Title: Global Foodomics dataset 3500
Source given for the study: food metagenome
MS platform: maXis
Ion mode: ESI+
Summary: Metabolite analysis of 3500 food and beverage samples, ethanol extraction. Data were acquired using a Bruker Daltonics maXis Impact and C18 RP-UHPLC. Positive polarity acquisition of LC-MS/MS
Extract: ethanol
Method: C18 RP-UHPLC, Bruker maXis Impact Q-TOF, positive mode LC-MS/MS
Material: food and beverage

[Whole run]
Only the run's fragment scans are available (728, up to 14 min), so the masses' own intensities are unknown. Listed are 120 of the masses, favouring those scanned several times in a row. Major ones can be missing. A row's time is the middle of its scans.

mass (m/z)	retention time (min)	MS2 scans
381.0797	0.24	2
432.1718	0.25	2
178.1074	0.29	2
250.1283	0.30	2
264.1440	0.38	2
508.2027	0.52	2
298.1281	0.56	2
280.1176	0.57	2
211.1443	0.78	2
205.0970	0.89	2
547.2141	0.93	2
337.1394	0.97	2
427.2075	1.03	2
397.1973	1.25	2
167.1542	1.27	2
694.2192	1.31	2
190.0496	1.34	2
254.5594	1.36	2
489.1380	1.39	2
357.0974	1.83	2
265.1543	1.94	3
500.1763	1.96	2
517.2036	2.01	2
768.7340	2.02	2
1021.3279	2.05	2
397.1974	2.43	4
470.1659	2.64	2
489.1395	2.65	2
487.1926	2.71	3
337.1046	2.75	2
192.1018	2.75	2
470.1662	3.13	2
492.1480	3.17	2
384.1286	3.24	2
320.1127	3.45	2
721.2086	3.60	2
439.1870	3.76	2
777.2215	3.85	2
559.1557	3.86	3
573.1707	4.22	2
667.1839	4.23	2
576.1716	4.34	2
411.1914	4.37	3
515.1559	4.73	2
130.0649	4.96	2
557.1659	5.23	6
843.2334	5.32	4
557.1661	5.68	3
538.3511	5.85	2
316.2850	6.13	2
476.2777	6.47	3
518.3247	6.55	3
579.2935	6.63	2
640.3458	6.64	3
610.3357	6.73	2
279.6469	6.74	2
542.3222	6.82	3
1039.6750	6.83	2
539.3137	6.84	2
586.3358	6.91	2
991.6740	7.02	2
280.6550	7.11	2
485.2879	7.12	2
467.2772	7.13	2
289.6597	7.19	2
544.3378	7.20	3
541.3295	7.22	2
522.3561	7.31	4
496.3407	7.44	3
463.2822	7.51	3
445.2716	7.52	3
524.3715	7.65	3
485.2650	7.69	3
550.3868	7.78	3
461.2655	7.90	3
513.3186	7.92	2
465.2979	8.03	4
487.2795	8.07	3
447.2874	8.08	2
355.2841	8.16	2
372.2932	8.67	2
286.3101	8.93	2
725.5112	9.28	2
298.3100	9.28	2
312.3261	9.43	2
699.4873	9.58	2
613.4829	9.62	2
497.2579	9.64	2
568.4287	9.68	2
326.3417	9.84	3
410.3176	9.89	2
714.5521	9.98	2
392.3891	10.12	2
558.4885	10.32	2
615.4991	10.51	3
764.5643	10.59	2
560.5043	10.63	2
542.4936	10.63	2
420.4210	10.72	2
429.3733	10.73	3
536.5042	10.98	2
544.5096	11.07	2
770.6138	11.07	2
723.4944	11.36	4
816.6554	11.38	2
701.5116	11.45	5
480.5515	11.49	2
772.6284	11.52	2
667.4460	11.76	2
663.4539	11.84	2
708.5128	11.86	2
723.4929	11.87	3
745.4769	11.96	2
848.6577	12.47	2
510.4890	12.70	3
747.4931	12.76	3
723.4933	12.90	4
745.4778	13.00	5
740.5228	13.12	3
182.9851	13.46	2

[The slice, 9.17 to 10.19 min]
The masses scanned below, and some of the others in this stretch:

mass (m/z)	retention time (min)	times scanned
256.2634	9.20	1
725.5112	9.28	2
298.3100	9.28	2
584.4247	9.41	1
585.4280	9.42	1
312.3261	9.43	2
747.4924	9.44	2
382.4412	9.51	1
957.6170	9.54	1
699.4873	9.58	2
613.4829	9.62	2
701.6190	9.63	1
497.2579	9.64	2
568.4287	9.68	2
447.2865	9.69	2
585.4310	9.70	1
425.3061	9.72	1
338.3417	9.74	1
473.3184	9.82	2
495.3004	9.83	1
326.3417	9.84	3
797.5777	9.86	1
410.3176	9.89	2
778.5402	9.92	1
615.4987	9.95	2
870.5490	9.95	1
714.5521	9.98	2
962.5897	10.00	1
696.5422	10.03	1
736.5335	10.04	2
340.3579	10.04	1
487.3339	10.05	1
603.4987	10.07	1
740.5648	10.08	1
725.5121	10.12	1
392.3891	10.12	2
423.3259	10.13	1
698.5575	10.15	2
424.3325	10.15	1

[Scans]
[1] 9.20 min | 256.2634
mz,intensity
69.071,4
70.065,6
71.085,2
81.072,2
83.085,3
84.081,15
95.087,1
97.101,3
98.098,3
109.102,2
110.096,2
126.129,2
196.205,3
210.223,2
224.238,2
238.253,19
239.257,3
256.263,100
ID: C16H34NO+; most likely C16H33NO as [M+H]+. No structure assigned.
Annotated peaks:
- 70.065 C4H8N+
- 71.085 C5H11+
- 83.085 C6H11+
- 84.081 C5H10N+
- 97.101 C7H13+
- 109.102 C8H13+
- 110.096 C7H12N+
- 224.238 C15H30N+ (loss of CH4O)
- 238.253 C16H32N+ (loss of H2O)
- 256.263 C16H34NO+ precursor

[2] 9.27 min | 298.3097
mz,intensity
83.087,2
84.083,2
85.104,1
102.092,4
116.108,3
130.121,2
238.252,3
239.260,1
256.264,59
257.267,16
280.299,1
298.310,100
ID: C19H40NO+; most likely C19H39NO as [M+H]+. No structure assigned. Likely class: Fatty Acyls. A better scan would help confirm this.
Structure candidates for C19H39NO [M+H]+, most likely first:
- Hexadecanoic acid propylamide, CCCCCCCCCCCCCCCC(=O)NCCC: 0.10
- other: 0.90
Annotated peaks:
- 102.092 C5H12NO+
- 256.264 C16H34NO+ (loss of C3H6)
- 298.310 C19H40NO+ precursor

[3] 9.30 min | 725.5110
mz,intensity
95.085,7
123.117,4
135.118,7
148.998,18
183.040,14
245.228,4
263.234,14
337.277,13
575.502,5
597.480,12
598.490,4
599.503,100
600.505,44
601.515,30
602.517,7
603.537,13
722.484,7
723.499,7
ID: C41H74O8P+; most likely C41H73O8P as [M+H]+. No structure assigned.
Annotated peaks:
- 95.085 C7H11+
- 123.117 C9H15+
- 135.118 C10H15+
- 575.502 C37H67O4+
- 599.503 C39H67O4+
- 603.537 C39H71O4+

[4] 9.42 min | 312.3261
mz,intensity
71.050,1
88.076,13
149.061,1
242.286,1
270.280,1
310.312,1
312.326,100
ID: C20H42NO+; most likely C20H41NO as [M+H]+. No structure assigned.
Structure candidates for C20H41NO [M+H]+, most likely first:
- N-hexadecylbutanamide, CCCCCCCCCCCCCCCCNC(=O)CCC: 0.15
- N-hexadecyl-2-methylpropanamide, CCCCCCCCCCCCCCCCNC(=O)C(C)C: 0.06
- 4-hexadecylmorpholine, CCCCCCCCCCCCCCCCN1CCOCC1: 0.04
- other: 0.75
Annotated peaks:
- 88.076 C4H10NO+
- 270.280 C17H36NO+ (loss of C3H6)
- 312.326 C20H42NO+ precursor

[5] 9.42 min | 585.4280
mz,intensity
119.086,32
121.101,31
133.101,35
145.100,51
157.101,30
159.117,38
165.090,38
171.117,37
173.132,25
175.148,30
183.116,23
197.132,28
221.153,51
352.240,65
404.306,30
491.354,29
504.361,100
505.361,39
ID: Ion formula probably C40H57O3+.
Structure candidates for C40H56O3 [M+H]+, most likely first:
- Antheraxanthin, CC(C=CC=C(C)C=CC1=C(C)CC(O)CC1(C)C)=CC=CC=C(C)C=CC=C(C)C=CC12OC1(C)CC(O)CC2(C)C: 0.14
- capsanthin, CC(C=CC=C(C)C=CC(=O)C1(C)CC(O)CC1(C)C)=CC=CC=C(C)C=CC=C(C)C=CC1=C(C)CC(O)CC1(C)C: 0.08
- Flavoxanthin, CC(C=CC=C(C)C=CC1C(C)=CC(O)CC1(C)C)=CC=CC=C(C)C=CC=C(C)C1C=C2C(C)(C)CC(O)CC2(C)O1: 0.04
- other: 0.74
Annotated peaks:
- 119.086 C9H11+
- 121.101 C9H13+
- 133.101 C10H13+
- 145.100 C11H13+
- 157.101 C12H13+
- 159.117 C12H15+
- 171.117 C13H15+
- 173.132 C13H17+
- 175.148 C13H19+
- 183.116 C14H15+
- 197.132 C15H17+
- 221.153 C14H21O2+
- 352.240 C24H32O2+•
- 404.306 C29H40O+•
- 491.354 C33H47O3+ (loss of C7H10)
- 504.361 C34H48O3+•

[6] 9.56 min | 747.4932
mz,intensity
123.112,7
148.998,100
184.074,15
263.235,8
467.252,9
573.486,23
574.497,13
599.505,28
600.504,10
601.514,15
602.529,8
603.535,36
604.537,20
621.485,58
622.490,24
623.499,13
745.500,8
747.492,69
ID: C41H73NaO8P+; most likely C41H73O8P as [M+Na]+. No structure assigned. Likely class: Glycerophospholipids.
Annotated peaks:
- 148.998 C2H7NaO4P+
- 263.235 C16H32NaO+
- 467.252 C23H41NaO6P+
- 574.497 C37H66O4+•
- 599.505 C39H67O4+
- 623.499 C39H68NaO4+
- 747.492 C41H73NaO8P+ precursor

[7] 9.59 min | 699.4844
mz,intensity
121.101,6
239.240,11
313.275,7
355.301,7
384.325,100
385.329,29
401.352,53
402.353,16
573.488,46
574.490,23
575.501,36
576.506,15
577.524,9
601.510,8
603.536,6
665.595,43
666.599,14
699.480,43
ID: Low-mass fragments fit 121.101 C9H13+. Formula: undetermined. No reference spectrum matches.

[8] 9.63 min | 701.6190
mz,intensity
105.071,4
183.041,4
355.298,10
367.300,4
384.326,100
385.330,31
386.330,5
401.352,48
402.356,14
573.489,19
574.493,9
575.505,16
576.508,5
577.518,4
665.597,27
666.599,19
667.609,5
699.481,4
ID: Ion formula probably C44H81N2O4+. Likely class: Fatty Acyls.
Structure candidates for C44H80N2O4 [M+H]+, most likely first:
- CCCCCCC(O)CCCCCCCCCCC(=O)NCc1cccc(CNC(=O)CCCCCCCCCCC(O)CCCCCC)c1: 0.28
- CCCCCCC(O)CCCCCCCCCCC(=O)NCc1ccc(CNC(=O)CCCCCCCCCCC(O)CCCCCC)cc1: 0.17
- CCCCCCCC(O)CCCCCCCCCC(=O)NCc1cccc(CNC(=O)CCCCCCCCCC(O)CCCCCCC)c1: 0.03
- other: 0.52
Annotated peaks:
- 355.298 C25H39O+
- 384.326 C26H42NO+
- 401.352 C26H45N2O+
- 573.489 C37H65O4+
- 575.505 C37H67O4+
- 665.597 C44H77N2O2+ (loss of 2 H2O)

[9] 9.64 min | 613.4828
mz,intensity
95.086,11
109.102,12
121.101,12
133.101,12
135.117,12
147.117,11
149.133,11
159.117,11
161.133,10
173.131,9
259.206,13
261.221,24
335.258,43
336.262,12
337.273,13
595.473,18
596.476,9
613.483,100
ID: Composition C39H65O5+; not identified further. Likely class: Glycerolipids.
Annotated peaks:
- 95.086 C7H11+
- 109.102 C8H13+
- 121.101 C9H13+
- 133.101 C10H13+
- 135.117 C10H15+
- 147.117 C11H15+
- 149.133 C11H17+
- 159.117 C12H15+
- 161.133 C12H17+
- 259.206 C18H27O+
- 261.221 C18H29O+
- 335.258 C21H35O3+
- 337.273 C21H37O3+
- 595.473 C39H63O4+ (loss of H2O)
- 613.483 C39H65O5+ precursor

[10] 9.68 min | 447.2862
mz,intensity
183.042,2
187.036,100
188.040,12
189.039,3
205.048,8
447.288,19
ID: C28H40NaO3+; most likely C28H40O3 as [M+Na]+. No structure assigned.
Annotated peaks:
- 187.036 C9H8NaO3+
- 447.288 C28H40NaO3+ precursor

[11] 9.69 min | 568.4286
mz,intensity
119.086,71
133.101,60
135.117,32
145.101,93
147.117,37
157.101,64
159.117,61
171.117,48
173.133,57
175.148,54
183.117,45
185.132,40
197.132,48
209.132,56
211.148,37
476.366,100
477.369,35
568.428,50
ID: Low-mass fragments fit 173.133 C13H17+, 171.117 C13H15+, 159.117 C12H15+, 157.101 C12H13+, 147.117 C11H15+, 145.101 C11H13+, 135.117 C10H15+, 133.101 C10H13+, 119.086 C9H11+. Ranked ion formulas (unconfirmed): C36H59NO2P+ 0.10. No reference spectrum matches.

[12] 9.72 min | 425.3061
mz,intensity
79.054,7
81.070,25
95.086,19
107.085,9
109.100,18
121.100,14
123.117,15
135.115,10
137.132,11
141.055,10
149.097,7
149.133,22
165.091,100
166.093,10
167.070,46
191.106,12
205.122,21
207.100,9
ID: Appears at about the same time as scan 10, and the two masses fit one molecule, C28H40O3, as [M+Na]+ there and [M+H]+ here. That would make the ion C28H41O3+.
Annotated peaks:
- 79.054 C6H7+
- 81.070 C6H9+
- 95.086 C7H11+
- 107.085 C8H11+
- 121.100 C9H13+
- 123.117 C9H15+
- 137.132 C10H17+
- 141.055 C7H9O3+
- 149.097 C10H13O+
- 149.133 C11H17+
- 165.091 C10H13O2+
- 167.070 C9H11O3+
- 191.106 C12H15O2+
- 205.122 C13H17O2+

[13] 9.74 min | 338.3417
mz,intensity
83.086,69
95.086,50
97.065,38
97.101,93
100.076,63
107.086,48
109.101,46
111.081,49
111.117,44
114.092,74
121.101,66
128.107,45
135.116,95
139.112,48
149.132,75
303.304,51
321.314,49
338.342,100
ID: C22H44NO+; most likely C22H43NO as [M+H]+. No structure assigned.
Annotated peaks:
- 83.086 C6H11+
- 95.086 C7H11+
- 97.065 C6H9O+
- 97.101 C7H13+
- 100.076 C5H10NO+
- 107.086 C8H11+
- 109.101 C8H13+
- 111.081 C7H11O+
- 111.117 C8H15+
- 114.092 C6H12NO+
- 121.101 C9H13+
- 128.107 C7H14NO+
- 135.116 C10H15+
- 139.112 C9H15O+
- 149.132 C11H17+
- 303.304 C22H39+ (loss of H2O + NH3)
- 321.314 C22H41O+ (loss of NH3)
- 338.342 C22H44NO+ precursor

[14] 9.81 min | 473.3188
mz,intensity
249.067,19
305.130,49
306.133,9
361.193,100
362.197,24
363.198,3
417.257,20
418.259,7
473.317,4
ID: C29H46O3P+; most likely C29H45O3P as [M+H]+. No structure assigned. Likely class: Benzene and substituted derivatives.
Structure candidates for C29H45O3P [M+H]+, most likely first:
- CC(C)(C)c1ccc(OP(C)(=O)Oc2ccc(C(C)(C)C)cc2C(C)(C)C)c(C(C)(C)C)c1: 0.25
- bis(2,4-ditert-butylphenyl) methyl phosphite, COP(Oc1ccc(C(C)(C)C)cc1C(C)(C)C)Oc1ccc(C(C)(C)C)cc1C(C)(C)C: 0.14
- Cc1cc(C(C)(C)C)c(OP(O)Oc2ccc(C(C)(C)C)cc2C(C)(C)C)c(C(C)(C)C)c1: 0.11
- other: 0.50
Annotated peaks:
- 249.067 C13H14O3P+
- 305.130 C17H22O3P+
- 361.193 C21H30O3P+
- 417.257 C25H38O3P+ (loss of C4H8)
- 473.317 C29H46O3P+ precursor

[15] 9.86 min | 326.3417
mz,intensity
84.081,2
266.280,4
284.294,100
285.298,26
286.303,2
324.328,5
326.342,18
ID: C21H44NO+; most likely C21H43NO as [M+H]+. No structure assigned. Likely class: Fatty Acyls.
Structure candidates for C21H43NO [M+H]+, most likely first:
- N-propan-2-yloctadecanamide, CCCCCCCCCCCCCCCCCC(=O)NC(C)C: 0.33
- 16-methyl-N-propan-2-ylheptadecanamide, CC(C)CCCCCCCCCCCCCCC(=O)NC(C)C: 0.03
- other: 0.64
Annotated peaks:
- 284.294 C18H38NO+ (loss of C3H6)
- 326.342 C21H44NO+ precursor

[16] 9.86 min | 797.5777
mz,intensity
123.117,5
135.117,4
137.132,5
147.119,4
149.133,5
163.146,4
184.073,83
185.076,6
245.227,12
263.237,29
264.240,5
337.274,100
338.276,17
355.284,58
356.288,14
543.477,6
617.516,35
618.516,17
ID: Neutral losses: C6H12O6 to 617.516. Low-mass fragments fit 137.132 C10H17+. Formula: undetermined. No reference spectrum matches.

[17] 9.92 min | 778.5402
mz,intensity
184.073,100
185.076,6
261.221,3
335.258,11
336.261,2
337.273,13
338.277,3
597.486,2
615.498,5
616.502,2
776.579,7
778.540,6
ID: Level 3: PC 36:6 | C44H76NO8P | [M+H]+.
Annotated peaks:
- 184.073 C5H15NO4P+
- 335.258 C21H35O3+
- 337.273 C21H37O3+
- 615.498 C39H67O5+
- 778.540 C44H77NO8P+ precursor

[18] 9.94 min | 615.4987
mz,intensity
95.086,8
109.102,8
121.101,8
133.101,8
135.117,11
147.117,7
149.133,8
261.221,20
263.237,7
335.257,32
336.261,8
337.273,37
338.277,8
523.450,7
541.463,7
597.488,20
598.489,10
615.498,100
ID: Ion formula probably C39H67O5+.
Annotated peaks:
- 95.086 C7H11+
- 109.102 C8H13+
- 121.101 C9H13+
- 133.101 C10H13+
- 135.117 C10H15+
- 147.117 C11H15+
- 149.133 C11H17+
- 261.221 C18H29O+
- 263.237 C18H31O+
- 335.257 C21H35O3+
- 337.273 C21H37O3+
- 523.450 C36H59O2+ (loss of C3H8O3)
- 541.463 C36H61O3+ (loss of C3H6O2)
- 597.488 C39H65O4+ (loss of H2O)
- 615.498 C39H67O5+ precursor

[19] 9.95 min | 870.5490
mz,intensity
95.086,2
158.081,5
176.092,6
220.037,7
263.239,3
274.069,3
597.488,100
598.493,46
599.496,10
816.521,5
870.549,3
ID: C46H81NO12P+; most likely C46H80NO12P as [M+H]+. No structure assigned.
Structure candidates for C46H80NO12P [M+H]+, most likely first:
- CCC=CCC=CCC=CCC=CCC=CCCCC(=O)OC(COC(=O)CCCCCCCCCCCCCCC)COP(=O)(O)OCCNCC1(O)OCC(O)C1O (in silico): 0.14
- other: 0.86
Annotated peaks:
- 158.081 C7H12NO3+
- 176.092 C7H14NO4+
- 220.037 C7H11NO5P+
- 816.521 C46H75NO9P+ (loss of 3 H2O)
- 870.549 C46H81NO12P+ precursor

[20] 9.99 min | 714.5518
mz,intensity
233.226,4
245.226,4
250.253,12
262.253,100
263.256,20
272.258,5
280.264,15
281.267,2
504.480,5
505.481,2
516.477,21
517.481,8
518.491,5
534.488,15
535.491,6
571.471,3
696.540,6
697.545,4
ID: Tentatively the lipid HexCer 34:2;O3 (C40H75NO9, [M+H]+).
Annotated peaks:
- 233.226 C17H29+
- 250.253 C17H32N+
- 262.253 C18H32N+
- 272.258 C16H34NO2+
- 280.264 C18H34NO+
- 504.480 C33H62NO2+
- 516.477 C34H62NO2+
- 518.491 C34H64NO2+
- 534.488 C34H64NO3+
- 696.540 C40H74NO8+ (loss of H2O)

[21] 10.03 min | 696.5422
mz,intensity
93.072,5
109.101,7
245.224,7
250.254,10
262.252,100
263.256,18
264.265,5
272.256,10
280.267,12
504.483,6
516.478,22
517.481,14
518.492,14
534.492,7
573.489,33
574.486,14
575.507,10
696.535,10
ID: Comes out with scan 20, and the two masses fit one molecule, C40H75NO9, as [M+H]+ there and [M+H-H2O]+ here. The ion is then C40H74NO8+.
Annotated peaks:
- 109.101 C8H13+
- 250.254 C17H32N+
- 262.252 C18H32N+
- 516.478 C34H62NO2+
- 517.481 C31H65O5+
- 518.492 C34H64NO2+
- 573.489 C37H65O4+
- 574.486 C36H64NO4+
- 696.535 C40H74NO8+ precursor

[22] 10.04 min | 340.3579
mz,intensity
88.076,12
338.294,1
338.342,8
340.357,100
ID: Composition C22H46NO+; not identified further.
Structure candidates for C22H45NO [M+H]+, most likely first:
- Docosanamide, CCCCCCCCCCCCCCCCCCCCCC(N)=O: 0.12
- 4-octadecylmorpholine, CCCCCCCCCCCCCCCCCCN1CCOCC1: 0.05
- 4-(16-methylheptadecyl)morpholine, CC(C)CCCCCCCCCCCCCCCN1CCOCC1: 0.03
- other: 0.80
Annotated peaks:
- 88.076 C4H10NO+
- 340.357 C22H46NO+ precursor

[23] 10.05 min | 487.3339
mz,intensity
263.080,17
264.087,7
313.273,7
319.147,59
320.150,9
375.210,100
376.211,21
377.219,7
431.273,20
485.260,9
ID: C30H48O3P+; most likely C30H47O3P as [M+H]+. No structure assigned. Likely class: Benzene and substituted derivatives.
Structure candidates for C30H47O3P [M+H]+, most likely first:
- CCP(=O)(Oc1ccc(C(C)(C)C)cc1C(C)(C)C)Oc1ccc(C(C)(C)C)cc1C(C)(C)C (in silico): 0.08
- bis(2,4-ditert-butyl-6-methylphenyl) hydrogen phosphite, Cc1cc(C(C)(C)C)cc(C(C)(C)C)c1OP(O)Oc1c(C)cc(C(C)(C)C)cc1C(C)(C)C: 0.06
- bis(2,4-ditert-butylphenyl) ethyl phosphite, CCOP(Oc1ccc(C(C)(C)C)cc1C(C)(C)C)Oc1ccc(C(C)(C)C)cc1C(C)(C)C: 0.04
- bis(2,6-ditert-butyl-4-methylphenyl) hydrogen phosphite, Cc1cc(C(C)(C)C)c(OP(O)Oc2c(C(C)(C)C)cc(C)cc2C(C)(C)C)c(C(C)(C)C)c1: 0.04
- other: 0.78
Annotated peaks:
- 319.147 C18H24O3P+
- 375.210 C22H32O3P+
- 431.273 C26H40O3P+ (loss of C4H8)

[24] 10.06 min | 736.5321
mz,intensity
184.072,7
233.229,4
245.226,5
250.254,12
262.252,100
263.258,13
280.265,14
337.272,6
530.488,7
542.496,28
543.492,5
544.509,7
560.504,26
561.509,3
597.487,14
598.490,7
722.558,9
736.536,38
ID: Appears at about the same time as scan 20, and together they fit one molecule, C40H75NO9, as [M+H]+ there and [M+Na]+ here. Tentatively the lipid HexCer 34:2;O3 (C40H75NO9, [M+Na]+).
Annotated peaks:
- 245.226 C18H29+
- 250.254 C17H32N+
- 542.496 C36H64NO2+
- 736.536 C40H75NNaO9+ precursor

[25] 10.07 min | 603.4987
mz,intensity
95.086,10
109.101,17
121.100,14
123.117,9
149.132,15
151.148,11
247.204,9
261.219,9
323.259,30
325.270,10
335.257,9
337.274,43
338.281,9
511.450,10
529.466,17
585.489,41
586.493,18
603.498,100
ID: C38H67O5+; most likely C38H66O5 as [M+H]+. No structure assigned.
Annotated peaks:
- 95.086 C7H11+
- 109.101 C8H13+
- 121.100 C9H13+
- 123.117 C9H15+
- 149.132 C11H17+
- 151.148 C11H19+
- 323.259 C20H35O3+
- 335.257 C21H35O3+
- 337.274 C21H37O3+
- 511.450 C35H59O2+ (loss of C3H8O3)
- 585.489 C38H65O4+ (loss of H2O)
- 603.498 C38H67O5+ precursor

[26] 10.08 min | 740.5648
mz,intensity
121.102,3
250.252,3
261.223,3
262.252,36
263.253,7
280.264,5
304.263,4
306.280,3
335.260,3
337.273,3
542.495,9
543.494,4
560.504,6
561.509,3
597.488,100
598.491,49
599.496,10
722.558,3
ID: C42H78NO9+; most likely C42H77NO9 as [M+H]+. No structure assigned. Likely class: Sphingolipids.
Annotated peaks:
- 262.252 C18H32N+
- 280.264 C18H34NO+
- 542.495 C36H64NO2+
- 543.494 C40H63+
- 560.504 C36H66NO3+
- 597.488 C39H65O4+

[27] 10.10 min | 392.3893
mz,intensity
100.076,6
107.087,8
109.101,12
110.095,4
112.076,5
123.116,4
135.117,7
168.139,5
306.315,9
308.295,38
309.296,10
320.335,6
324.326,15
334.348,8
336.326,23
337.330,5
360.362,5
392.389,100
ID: Ion formula probably C26H50NO+. A better scan would help confirm this.
Structure candidates, most likely first:
- N-octyloctadeca-9,12-dienamide, CCCCCC=CCC=CCCCCCCCC(=O)NCCCCCCCC as [M+H]+: 0.20
- N,N-dibutyloctadeca-9,12-dienamide, CCCCCC=CCC=CCCCCCCCC(=O)N(CCCC)CCCC as [M+H]+: 0.12
- N,N-dibutyl-12-hydroxyoctadec-9-enamide, CCCCCCC(O)CC=CCCCCCCCC(=O)N(CCCC)CCCC as [M+H-H2O]+: 0.04
- other: 0.64
Annotated peaks:
- 100.076 C5H10NO+
- 109.101 C8H13+
- 112.076 C6H10NO+
- 123.116 C9H15+
- 135.117 C10H15+
- 168.139 C10H18NO+
- 306.315 C21H40N+ (loss of C5H10O)
- 308.295 C20H38NO+ (loss of C6H12)
- 324.326 C21H42NO+ (loss of C5H8)
- 334.348 C23H44N+ (loss of C3H6O)
- 336.326 C22H42NO+ (loss of C4H8)
- 360.362 C25H46N+ (loss of CH4O)
- 392.389 C26H50NO+ precursor

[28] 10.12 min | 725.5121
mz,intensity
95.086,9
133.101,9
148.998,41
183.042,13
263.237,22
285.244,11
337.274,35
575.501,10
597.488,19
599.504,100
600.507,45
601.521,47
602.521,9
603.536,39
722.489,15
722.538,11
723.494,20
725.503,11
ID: C41H74O8P+; most likely C41H73O8P as [M+H]+. No structure assigned. Likely class: Glycerophospholipids.
Annotated peaks:
- 95.086 C7H11+
- 133.101 C10H13+
- 183.042 C5H12O5P+
- 263.237 C18H31O+
- 285.244 C17H33O3+
- 337.274 C21H37O3+
- 575.501 C37H67O4+
- 599.504 C39H67O4+
- 601.521 C39H69O4+
- 603.536 C39H71O4+

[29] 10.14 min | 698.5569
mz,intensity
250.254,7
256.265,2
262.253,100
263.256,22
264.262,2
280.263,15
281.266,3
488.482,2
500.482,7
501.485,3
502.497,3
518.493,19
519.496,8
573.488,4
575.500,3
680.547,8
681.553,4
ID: C40H76NO8+; most likely C40H75NO8 as [M+H]+. No structure assigned. Likely class: Sphingolipids.
Annotated peaks:
- 250.254 C17H32N+
- 262.253 C18H32N+
- 280.263 C18H34NO+
- 500.482 C34H62NO+
- 518.493 C34H64NO2+
- 680.547 C40H74NO7+ (loss of H2O)

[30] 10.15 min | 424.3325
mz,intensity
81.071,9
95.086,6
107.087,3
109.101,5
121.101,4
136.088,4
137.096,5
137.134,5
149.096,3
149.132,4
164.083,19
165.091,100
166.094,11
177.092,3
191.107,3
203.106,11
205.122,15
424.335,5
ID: Precursor ion composition C29H44O2+; no structure assigned.
Annotated peaks:
- 95.086 C7H11+
- 109.101 C8H13+
- 137.096 C9H13O+
- 164.083 C10H12O2+•
- 165.091 C10H13O2+
- 203.106 C13H15O2+
- 205.122 C13H17O2+
- 424.335 C29H44O2+ precursor

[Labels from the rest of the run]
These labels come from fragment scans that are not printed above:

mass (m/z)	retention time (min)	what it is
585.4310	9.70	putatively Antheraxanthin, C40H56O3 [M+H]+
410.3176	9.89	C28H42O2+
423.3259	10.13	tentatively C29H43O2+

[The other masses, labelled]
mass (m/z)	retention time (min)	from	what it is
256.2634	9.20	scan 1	probably C16H33NO [M+H]+
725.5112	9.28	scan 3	probably C41H73O8P [M+H]+
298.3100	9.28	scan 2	probably C19H39NO [M+H]+
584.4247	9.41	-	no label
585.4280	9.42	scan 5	tentatively C40H57O3+
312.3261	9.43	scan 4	probably C20H41NO [M+H]+
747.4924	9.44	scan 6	probably C41H73O8P [M+Na]+
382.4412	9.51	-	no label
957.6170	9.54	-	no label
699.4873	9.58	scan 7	no label
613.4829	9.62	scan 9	C39H65O5+
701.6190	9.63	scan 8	tentatively C44H81N2O4+
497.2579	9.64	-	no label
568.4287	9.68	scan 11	no label
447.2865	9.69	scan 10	probably C28H40O3 [M+Na]+
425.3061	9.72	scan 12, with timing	probably [M+H]+ of the molecule that gives 447.2865 (C28H40O3)
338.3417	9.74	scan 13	probably C22H43NO [M+H]+
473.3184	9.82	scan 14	probably C29H45O3P [M+H]+
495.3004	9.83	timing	probably [M+Na]+ of the molecule that gives 473.3184 (C29H45O3P)
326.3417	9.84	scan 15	probably C21H43NO [M+H]+
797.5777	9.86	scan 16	no label
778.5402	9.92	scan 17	PC 36:6, C44H76NO8P [M+H]+
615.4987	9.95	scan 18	tentatively C39H67O5+
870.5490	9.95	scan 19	probably C46H80NO12P [M+H]+
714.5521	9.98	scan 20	tentatively HexCer 34:2;O3, C40H75NO9 [M+H]+
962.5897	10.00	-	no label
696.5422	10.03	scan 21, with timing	probably [M+H-H2O]+ of the molecule that gives 714.5521 (tentatively HexCer 34:2;O3)
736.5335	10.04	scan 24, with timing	probably [M+Na]+ of the molecule that gives 714.5521 (tentatively HexCer 34:2;O3)
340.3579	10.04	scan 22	C22H46NO+
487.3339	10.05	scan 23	probably C30H47O3P [M+H]+
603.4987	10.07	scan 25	probably C38H66O5 [M+H]+
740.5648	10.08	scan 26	probably C42H77NO9 [M+H]+
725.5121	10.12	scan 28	probably C41H73O8P [M+H]+
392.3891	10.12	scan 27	tentatively C26H50NO+
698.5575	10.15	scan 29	probably C40H75NO8 [M+H]+
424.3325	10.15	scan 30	C29H44O2+

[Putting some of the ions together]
- At 9.69 min, 2 masses probably come from one molecule, C28H40O3: 447.2865 [M+Na]+ and 425.3061 [M+H]+.
- At 9.82 min, 2 masses probably come from one molecule, C29H45O3P: 473.3184 [M+H]+ and 495.3004 [M+Na]+.
- At 9.98 min, 3 masses probably come from one molecule, tentatively HexCer 34:2;O3 (C40H75NO9): 714.5521 [M+H]+, 736.5335 [M+Na]+ and 696.5422 [M+H-H2O]+.